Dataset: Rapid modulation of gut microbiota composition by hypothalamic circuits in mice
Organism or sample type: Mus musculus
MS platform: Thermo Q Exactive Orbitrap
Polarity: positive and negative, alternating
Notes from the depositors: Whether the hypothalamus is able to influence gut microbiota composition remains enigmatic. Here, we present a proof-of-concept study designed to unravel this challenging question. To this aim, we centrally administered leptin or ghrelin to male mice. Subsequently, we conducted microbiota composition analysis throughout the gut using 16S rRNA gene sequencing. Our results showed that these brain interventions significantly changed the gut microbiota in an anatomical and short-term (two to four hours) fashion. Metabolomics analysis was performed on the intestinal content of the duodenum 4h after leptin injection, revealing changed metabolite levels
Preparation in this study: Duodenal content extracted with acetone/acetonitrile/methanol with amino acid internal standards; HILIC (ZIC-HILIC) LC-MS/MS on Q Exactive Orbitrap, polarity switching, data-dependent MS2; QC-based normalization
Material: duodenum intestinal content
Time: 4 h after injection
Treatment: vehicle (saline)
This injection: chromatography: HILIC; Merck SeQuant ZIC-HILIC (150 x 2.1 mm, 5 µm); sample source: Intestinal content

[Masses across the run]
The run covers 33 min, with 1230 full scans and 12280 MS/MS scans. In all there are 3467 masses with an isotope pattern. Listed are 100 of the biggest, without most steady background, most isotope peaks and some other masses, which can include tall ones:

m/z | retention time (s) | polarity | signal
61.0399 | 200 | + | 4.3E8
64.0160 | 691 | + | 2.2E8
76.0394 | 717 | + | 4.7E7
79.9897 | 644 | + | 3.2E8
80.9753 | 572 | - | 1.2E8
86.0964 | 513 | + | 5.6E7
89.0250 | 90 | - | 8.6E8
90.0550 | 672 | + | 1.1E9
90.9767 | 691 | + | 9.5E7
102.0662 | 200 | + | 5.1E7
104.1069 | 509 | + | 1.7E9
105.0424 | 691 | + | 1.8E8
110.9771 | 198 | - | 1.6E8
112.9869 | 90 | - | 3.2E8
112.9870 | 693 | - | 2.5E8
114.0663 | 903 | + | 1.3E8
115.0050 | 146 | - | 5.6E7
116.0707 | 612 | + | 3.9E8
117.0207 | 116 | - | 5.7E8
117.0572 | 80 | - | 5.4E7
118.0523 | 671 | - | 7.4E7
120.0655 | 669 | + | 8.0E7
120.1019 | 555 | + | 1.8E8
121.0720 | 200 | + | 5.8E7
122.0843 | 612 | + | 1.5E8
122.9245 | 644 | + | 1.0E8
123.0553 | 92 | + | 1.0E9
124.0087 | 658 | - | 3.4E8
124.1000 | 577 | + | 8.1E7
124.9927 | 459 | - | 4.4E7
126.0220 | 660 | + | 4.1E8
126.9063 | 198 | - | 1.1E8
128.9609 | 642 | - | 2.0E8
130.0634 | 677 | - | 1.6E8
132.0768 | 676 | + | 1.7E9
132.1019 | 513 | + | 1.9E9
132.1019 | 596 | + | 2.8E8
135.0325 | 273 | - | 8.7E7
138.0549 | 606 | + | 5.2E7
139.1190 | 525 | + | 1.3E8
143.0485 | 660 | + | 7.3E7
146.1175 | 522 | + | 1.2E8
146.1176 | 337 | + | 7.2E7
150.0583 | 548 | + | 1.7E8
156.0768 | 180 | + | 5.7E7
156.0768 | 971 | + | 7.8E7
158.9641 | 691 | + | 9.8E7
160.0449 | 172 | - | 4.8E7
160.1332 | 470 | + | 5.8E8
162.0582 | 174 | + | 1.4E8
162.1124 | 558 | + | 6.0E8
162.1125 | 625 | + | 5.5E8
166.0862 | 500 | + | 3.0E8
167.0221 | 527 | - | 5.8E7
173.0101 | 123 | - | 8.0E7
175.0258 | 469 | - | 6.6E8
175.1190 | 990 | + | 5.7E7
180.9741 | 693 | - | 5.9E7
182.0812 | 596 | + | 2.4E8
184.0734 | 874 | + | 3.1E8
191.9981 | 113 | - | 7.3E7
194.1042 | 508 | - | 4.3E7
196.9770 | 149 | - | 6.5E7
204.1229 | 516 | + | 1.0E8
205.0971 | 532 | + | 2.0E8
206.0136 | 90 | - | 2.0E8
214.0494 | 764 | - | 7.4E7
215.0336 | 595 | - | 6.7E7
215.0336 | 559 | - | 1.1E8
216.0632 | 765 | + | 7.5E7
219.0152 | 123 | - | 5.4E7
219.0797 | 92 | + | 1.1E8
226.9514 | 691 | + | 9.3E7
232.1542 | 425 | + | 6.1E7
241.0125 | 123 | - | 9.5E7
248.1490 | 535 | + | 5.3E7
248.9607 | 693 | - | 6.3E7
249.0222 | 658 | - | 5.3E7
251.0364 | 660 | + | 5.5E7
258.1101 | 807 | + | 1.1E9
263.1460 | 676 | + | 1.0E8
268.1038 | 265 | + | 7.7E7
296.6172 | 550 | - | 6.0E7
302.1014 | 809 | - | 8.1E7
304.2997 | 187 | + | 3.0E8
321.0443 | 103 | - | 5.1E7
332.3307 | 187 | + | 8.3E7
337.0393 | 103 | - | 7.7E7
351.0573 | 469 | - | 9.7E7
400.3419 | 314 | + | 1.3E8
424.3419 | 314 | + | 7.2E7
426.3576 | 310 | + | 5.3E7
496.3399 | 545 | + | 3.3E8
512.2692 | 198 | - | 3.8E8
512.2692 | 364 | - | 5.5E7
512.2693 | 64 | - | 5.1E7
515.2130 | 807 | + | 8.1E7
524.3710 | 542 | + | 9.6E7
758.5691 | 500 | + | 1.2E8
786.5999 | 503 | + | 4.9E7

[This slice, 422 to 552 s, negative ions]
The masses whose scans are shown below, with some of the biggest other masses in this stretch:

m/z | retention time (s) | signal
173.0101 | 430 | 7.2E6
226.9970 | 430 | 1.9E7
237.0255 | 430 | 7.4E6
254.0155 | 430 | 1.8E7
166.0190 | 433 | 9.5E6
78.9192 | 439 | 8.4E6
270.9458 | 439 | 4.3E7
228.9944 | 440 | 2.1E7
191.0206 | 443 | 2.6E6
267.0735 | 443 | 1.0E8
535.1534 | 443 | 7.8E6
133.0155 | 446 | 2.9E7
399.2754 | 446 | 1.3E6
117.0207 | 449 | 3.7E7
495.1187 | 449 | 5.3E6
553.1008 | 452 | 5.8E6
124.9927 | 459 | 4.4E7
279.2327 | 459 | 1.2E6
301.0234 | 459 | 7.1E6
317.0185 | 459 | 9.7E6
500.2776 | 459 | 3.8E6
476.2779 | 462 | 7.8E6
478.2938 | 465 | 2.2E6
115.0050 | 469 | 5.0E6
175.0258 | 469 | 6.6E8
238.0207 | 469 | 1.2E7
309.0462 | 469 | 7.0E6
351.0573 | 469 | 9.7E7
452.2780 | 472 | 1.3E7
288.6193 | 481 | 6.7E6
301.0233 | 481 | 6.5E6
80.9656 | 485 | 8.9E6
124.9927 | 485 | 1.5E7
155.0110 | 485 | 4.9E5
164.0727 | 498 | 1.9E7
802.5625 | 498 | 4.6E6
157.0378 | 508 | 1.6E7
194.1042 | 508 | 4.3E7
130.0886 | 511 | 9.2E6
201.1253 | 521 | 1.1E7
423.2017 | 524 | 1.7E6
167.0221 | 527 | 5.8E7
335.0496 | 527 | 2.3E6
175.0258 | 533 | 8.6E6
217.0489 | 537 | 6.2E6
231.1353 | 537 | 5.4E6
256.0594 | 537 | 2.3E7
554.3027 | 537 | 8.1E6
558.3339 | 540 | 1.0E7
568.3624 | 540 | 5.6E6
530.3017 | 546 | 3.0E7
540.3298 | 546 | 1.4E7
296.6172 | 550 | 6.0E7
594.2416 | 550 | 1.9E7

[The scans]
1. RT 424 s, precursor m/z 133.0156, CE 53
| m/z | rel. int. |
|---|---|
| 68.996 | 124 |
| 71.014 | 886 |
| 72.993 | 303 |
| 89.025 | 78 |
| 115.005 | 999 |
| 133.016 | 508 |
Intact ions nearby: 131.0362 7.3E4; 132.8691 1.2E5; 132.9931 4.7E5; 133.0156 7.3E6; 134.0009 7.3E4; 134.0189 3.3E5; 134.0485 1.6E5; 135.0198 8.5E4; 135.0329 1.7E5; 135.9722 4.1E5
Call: Best ion formula, uncertain: C5HN4O-. A better scan would help confirm this.

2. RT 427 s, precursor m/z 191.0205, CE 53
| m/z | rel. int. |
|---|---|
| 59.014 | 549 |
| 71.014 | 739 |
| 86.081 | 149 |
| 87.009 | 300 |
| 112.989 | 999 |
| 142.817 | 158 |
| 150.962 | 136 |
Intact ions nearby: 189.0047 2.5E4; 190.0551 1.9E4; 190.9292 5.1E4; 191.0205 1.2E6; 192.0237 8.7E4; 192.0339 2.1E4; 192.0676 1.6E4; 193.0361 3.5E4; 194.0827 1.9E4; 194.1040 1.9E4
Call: By mass alone: 71.014 C3H3O2-, 59.014 C2H3O2-. Formula: undetermined. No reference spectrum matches.

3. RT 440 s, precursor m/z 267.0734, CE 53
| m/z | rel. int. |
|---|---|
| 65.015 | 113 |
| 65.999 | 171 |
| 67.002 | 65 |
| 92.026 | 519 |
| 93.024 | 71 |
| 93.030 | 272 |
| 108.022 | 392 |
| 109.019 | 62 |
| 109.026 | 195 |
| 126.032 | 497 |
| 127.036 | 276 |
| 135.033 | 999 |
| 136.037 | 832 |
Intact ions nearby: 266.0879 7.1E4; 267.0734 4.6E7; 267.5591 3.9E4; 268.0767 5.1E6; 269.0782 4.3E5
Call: Likely Inosine, O=c1nc[nH]c2c1ncn2C1OC(CO)C(O)C1O (C10H12N4O5, [M-H]-). (p = 0.72). Likely class: Purine nucleosides.
Fragment ions: 65.015 C3HN2-; 65.999 C3NO-; 92.026 C4H2N3-; 108.022 C6H4O2-•; 126.032 C6H6O3-•; 135.033 C7H5NO2-•
Possible structures for C10H12N4O5 [M-H]- (probability): Inosine, O=c1nc[nH]c2c1ncn2C1OC(CO)C(O)C1O: 72%; 2-(hydroxymethyl)-5-(7H-purin-6-yloxy)oxolane-3,4-diol, OCC1OC(Oc2ncnc3nc[nH]c23)C(O)C1O: 4%; other: 24%

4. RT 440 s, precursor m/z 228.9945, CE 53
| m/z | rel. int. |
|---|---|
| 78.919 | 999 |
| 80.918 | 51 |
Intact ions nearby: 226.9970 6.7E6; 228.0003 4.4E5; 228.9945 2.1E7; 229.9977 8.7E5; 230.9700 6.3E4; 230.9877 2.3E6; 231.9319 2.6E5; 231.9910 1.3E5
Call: Best ion formula, uncertain: C4H3F6O4-. A better scan would help confirm this. Some main peaks are unassigned, so the spectrum may be mixed.

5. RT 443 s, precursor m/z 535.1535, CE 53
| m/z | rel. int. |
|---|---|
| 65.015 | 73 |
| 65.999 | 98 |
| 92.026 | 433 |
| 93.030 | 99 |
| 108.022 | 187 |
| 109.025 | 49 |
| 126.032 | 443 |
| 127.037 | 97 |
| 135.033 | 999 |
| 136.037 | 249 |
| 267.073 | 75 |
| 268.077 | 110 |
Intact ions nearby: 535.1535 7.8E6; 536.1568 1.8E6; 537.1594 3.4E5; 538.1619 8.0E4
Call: Comes out with scan 3, and the two masses fit one molecule, C10H12N4O5, as [M-H]- there and [2M-H]- here. That would make the ion C20H23N8O10-.
Fragment ions: 65.015 C3HN2-; 65.999 C3NO-; 92.026 C4H2N3-; 108.022 C6H4O2-•; 126.032 C6H6O3-•; 135.033 C7H5NO2-•

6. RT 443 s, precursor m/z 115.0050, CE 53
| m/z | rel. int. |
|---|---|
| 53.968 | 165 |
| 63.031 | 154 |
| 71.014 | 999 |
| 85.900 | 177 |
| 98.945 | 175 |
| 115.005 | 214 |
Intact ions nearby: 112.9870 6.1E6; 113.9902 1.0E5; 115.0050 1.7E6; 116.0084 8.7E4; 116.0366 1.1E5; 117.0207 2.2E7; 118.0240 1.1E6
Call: Mass differences fit CO2 to 71.014. By mass alone: 71.014 C3H3O2-. Formula: undetermined. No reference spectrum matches.

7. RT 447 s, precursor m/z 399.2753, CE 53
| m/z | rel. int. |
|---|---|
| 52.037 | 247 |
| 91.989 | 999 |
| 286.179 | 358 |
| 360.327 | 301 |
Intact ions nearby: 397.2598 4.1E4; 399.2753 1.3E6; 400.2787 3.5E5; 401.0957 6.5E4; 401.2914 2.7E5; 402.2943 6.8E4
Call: Best ion formula, uncertain: C22H39O6-.

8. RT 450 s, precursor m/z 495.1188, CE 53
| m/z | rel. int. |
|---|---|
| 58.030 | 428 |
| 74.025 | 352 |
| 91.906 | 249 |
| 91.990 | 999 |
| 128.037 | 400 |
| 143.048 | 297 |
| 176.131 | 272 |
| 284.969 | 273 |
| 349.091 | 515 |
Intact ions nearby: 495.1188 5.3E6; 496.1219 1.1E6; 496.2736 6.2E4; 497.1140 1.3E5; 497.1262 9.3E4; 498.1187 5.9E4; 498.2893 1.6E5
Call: By mass alone: 74.025 C2H4NO2-, 58.030 C2H4NO-. Formula: undetermined. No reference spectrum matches.

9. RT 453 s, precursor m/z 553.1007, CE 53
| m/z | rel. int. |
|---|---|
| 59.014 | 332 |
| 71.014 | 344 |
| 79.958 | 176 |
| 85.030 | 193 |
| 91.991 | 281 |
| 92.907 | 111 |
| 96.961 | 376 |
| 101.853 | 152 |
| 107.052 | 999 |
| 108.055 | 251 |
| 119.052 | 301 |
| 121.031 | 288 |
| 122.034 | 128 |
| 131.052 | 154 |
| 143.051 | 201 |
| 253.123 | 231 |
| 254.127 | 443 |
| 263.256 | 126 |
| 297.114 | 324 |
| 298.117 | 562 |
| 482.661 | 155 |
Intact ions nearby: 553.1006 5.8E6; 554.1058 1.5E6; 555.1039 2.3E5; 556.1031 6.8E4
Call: Best ion formula, uncertain: C24H25O13S-.

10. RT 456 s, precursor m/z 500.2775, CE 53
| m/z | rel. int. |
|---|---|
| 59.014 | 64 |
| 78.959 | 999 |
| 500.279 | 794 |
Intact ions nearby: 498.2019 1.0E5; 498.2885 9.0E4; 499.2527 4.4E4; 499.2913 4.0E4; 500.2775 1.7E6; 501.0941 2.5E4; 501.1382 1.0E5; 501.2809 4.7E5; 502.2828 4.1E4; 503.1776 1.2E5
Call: Best ion formula, uncertain: C25H43NO7P-. (p = 0.59).
Fragment ions: 59.014 C2H3O2-; 78.959 O3P-; 500.279 C25H43NO7P- (precursor)
Possible structures for C25H44NO7P [M-H]- (probability): GP-NAE 20:4, CCCCCC=CCC=CCC=CCC=CCCCC(=O)NCCOP(=O)(O)OCC(O)CO: 16%; other: 84%

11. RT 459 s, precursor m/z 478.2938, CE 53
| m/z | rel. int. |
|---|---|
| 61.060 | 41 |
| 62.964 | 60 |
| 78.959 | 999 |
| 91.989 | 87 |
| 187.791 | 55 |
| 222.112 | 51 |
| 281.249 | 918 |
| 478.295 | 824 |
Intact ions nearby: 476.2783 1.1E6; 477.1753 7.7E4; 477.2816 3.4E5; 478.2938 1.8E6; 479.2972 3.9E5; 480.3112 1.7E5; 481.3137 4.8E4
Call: Ion C23H45NO7P-, likely [M-H]- of C23H46NO7P; structure open. (p = 0.98). Likely class: Glycerophospholipids.
Fragment ions: 78.959 O3P-; 281.249 C18H33O2-; 478.295 C23H45NO7P- (precursor)

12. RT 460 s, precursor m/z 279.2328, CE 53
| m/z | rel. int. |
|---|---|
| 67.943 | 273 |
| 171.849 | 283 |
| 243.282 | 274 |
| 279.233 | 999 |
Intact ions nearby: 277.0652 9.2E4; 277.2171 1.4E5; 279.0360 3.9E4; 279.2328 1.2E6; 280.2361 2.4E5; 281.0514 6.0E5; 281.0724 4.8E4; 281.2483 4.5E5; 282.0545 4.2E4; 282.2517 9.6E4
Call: Best ion formula, uncertain: C18H31O2-.

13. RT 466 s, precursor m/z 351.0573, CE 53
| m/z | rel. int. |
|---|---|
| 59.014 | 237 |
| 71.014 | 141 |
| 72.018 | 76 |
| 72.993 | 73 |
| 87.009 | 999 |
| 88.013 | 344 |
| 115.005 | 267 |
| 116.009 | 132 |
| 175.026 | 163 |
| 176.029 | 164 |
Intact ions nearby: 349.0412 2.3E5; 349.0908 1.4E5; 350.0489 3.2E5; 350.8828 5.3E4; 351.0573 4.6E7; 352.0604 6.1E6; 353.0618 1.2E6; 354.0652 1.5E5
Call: Ion formula C12H15O12-; adduct and structure open. (p = 1.00).
Fragment ions: 59.014 C2H3O2-; 71.014 C3H3O2-; 72.993 C2HO3-; 87.009 C3H3O3-; 175.026 C6H7O6-

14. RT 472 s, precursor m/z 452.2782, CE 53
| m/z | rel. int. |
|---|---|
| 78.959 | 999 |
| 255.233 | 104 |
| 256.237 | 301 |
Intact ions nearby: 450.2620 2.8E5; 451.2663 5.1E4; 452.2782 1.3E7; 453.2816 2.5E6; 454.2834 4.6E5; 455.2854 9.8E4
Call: Level 3: LPE 16:0 | C21H44NO7P | [M-H]-.
Fragment ions: 78.959 O3P-; 255.233 C16H31O2-

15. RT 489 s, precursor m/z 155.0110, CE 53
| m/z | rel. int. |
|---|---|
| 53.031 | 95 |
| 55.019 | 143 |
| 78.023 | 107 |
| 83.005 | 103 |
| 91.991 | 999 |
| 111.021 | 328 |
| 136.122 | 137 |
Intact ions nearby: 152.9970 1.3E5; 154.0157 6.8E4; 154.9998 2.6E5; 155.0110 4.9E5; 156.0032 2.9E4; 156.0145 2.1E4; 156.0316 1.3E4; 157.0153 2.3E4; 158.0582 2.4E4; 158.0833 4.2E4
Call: Mass differences fit CO2 to 111.021. By mass alone: 55.019 C3H3O-. Formula: undetermined. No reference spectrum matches.

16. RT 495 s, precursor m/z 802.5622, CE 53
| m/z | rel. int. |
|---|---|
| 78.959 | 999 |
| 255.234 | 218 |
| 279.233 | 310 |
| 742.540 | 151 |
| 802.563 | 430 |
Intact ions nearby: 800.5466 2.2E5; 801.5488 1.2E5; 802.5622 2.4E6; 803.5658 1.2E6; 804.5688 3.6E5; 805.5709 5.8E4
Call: The fragments point to phosphatidylcholine: PC 16:0_18:2, C42H80NO8P, [M+HCOO]-.
Fragment ions: 78.959 O3P-; 255.234 C16H31O2-; 279.233 C18H31O2-; 742.540 C41H77NO8P-; 802.563 C43H81NO10P- (precursor)

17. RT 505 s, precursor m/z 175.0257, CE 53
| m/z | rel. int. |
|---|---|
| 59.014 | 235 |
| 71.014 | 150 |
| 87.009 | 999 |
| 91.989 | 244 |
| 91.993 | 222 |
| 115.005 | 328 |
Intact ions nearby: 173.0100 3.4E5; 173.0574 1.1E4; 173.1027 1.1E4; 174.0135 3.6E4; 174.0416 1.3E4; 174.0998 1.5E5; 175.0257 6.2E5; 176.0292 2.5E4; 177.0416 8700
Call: Ion formula C6H7O6-; adduct and structure open. (p = 0.90).
Fragment ions: 59.014 C2H3O2-; 71.014 C3H3O2-; 87.009 C3H3O3-

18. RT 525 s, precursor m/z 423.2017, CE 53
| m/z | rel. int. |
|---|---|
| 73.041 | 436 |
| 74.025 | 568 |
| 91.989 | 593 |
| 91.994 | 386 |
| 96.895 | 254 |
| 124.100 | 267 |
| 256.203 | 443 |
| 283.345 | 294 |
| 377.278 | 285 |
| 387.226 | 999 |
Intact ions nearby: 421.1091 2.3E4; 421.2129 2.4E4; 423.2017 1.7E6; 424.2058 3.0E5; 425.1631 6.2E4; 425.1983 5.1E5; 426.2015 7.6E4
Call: Ion C17H32ClN4O6-, likely [M+Cl]- of C17H32N4O6; structure open. Another ion of the same compound would help confirm this. (p = 0.91).
Fragment ions: 73.041 C2H5N2O-; 74.025 C2H4NO2-; 256.203 C13H26N3O2-; 387.226 C17H31N4O6-

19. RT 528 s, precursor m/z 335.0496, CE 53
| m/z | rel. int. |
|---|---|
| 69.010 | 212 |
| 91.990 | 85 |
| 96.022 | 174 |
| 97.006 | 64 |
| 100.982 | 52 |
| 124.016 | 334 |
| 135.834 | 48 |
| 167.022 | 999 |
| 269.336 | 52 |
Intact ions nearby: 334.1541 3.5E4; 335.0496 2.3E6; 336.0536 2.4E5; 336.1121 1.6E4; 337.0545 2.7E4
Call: Ion formula C10H7N8O6-; adduct and structure open. (p = 0.95).
Fragment ions: 69.010 C2HN2O-; 167.022 C5H3N4O3-

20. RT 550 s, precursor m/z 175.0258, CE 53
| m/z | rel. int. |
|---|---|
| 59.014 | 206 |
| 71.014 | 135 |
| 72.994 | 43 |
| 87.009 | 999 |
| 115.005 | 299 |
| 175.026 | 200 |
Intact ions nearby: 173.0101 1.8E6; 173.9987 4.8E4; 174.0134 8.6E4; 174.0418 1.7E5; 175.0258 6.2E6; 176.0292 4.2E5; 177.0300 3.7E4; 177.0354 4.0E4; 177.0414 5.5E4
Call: Ion formula C6H7O6-; adduct and structure open. (p = 0.90).
Fragment ions: 59.014 C2H3O2-; 71.014 C3H3O2-; 72.994 C2HO3-; 87.009 C3H3O3-; 175.026 C6H7O6- (precursor)

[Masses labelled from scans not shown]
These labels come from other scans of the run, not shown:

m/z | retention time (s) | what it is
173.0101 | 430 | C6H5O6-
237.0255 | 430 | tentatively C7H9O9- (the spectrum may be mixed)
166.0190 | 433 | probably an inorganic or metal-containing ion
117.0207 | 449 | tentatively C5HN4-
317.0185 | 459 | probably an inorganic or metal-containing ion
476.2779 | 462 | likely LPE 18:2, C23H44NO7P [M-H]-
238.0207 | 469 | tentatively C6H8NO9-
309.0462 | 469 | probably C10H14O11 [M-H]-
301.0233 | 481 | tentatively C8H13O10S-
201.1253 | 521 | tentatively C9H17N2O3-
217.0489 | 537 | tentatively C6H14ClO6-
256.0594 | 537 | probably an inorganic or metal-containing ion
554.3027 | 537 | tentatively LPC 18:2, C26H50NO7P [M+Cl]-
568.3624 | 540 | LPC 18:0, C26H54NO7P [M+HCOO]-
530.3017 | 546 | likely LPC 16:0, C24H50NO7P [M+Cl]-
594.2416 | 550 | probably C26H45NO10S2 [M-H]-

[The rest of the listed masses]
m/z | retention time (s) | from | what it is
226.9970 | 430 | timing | probably [M+Cl]- of the molecule that gives 237.0255 (tentatively C6H8O7)
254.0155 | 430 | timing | probably [M+NO3]- of the molecule that gives 237.0255 (tentatively C6H8O7)
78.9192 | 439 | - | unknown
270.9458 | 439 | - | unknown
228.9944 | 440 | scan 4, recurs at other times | tentatively C4H3F6O4- (the spectrum may be mixed) (perhaps background, or a peak's tail)
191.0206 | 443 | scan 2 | unknown
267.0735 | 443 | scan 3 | likely Inosine, C10H12N4O5 [M-H]-
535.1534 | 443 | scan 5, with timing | probably [2M-H]- of the molecule that gives 267.0735 (likely Inosine)
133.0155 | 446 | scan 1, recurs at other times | tentatively C5HN4O- (perhaps background, or a peak's tail)
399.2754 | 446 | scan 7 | tentatively C22H39O6-
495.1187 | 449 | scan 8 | unknown
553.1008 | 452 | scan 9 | tentatively C24H25O13S-
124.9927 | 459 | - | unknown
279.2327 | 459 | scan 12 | tentatively C18H31O2-
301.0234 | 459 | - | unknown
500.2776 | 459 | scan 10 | tentatively C25H43NO7P-
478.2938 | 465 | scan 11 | probably C23H46NO7P [M-H]-
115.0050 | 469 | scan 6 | unknown
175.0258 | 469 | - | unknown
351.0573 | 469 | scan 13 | C12H15O12-
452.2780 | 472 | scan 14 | LPE 16:0, C21H44NO7P [M-H]-
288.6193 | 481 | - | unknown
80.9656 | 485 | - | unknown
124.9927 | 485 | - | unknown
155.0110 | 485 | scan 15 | unknown
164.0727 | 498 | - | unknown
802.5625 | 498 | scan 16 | PC 16:0_18:2, C42H80NO8P [M+HCOO]-
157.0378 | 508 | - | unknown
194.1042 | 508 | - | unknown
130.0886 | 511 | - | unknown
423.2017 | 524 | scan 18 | probably C17H32N4O6 [M+Cl]-
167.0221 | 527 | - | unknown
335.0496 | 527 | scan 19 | C10H7N8O6-
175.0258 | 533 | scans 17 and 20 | C6H7O6-
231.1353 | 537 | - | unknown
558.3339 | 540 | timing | probably [M+Cl]- of the molecule that gives 568.3624 (LPC 18:0)
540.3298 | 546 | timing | probably [M+HCOO]- of the molecule that gives 530.3017 (likely LPC 16:0)
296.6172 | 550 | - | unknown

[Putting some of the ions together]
- At 430 s, 3 masses probably come from one molecule, C6H8O7: 237.0255 [M+HCOO]-, 226.9970 [M+Cl]- and 254.0155 [M+NO3]-.
- At 443 s, 2 masses probably come from one molecule, likely Inosine (C10H12N4O5): 267.0735 [M-H]- and 535.1534 [2M-H]-.
- At 540 s, 2 masses probably come from one molecule, LPC 18:0 (C26H54NO7P): 568.3624 [M+HCOO]- and 558.3339 [M+Cl]-.
- At 546 s, 2 masses probably come from one molecule, likely LPC 16:0 (C24H50NO7P): 530.3017 [M+Cl]- and 540.3298 [M+HCOO]-.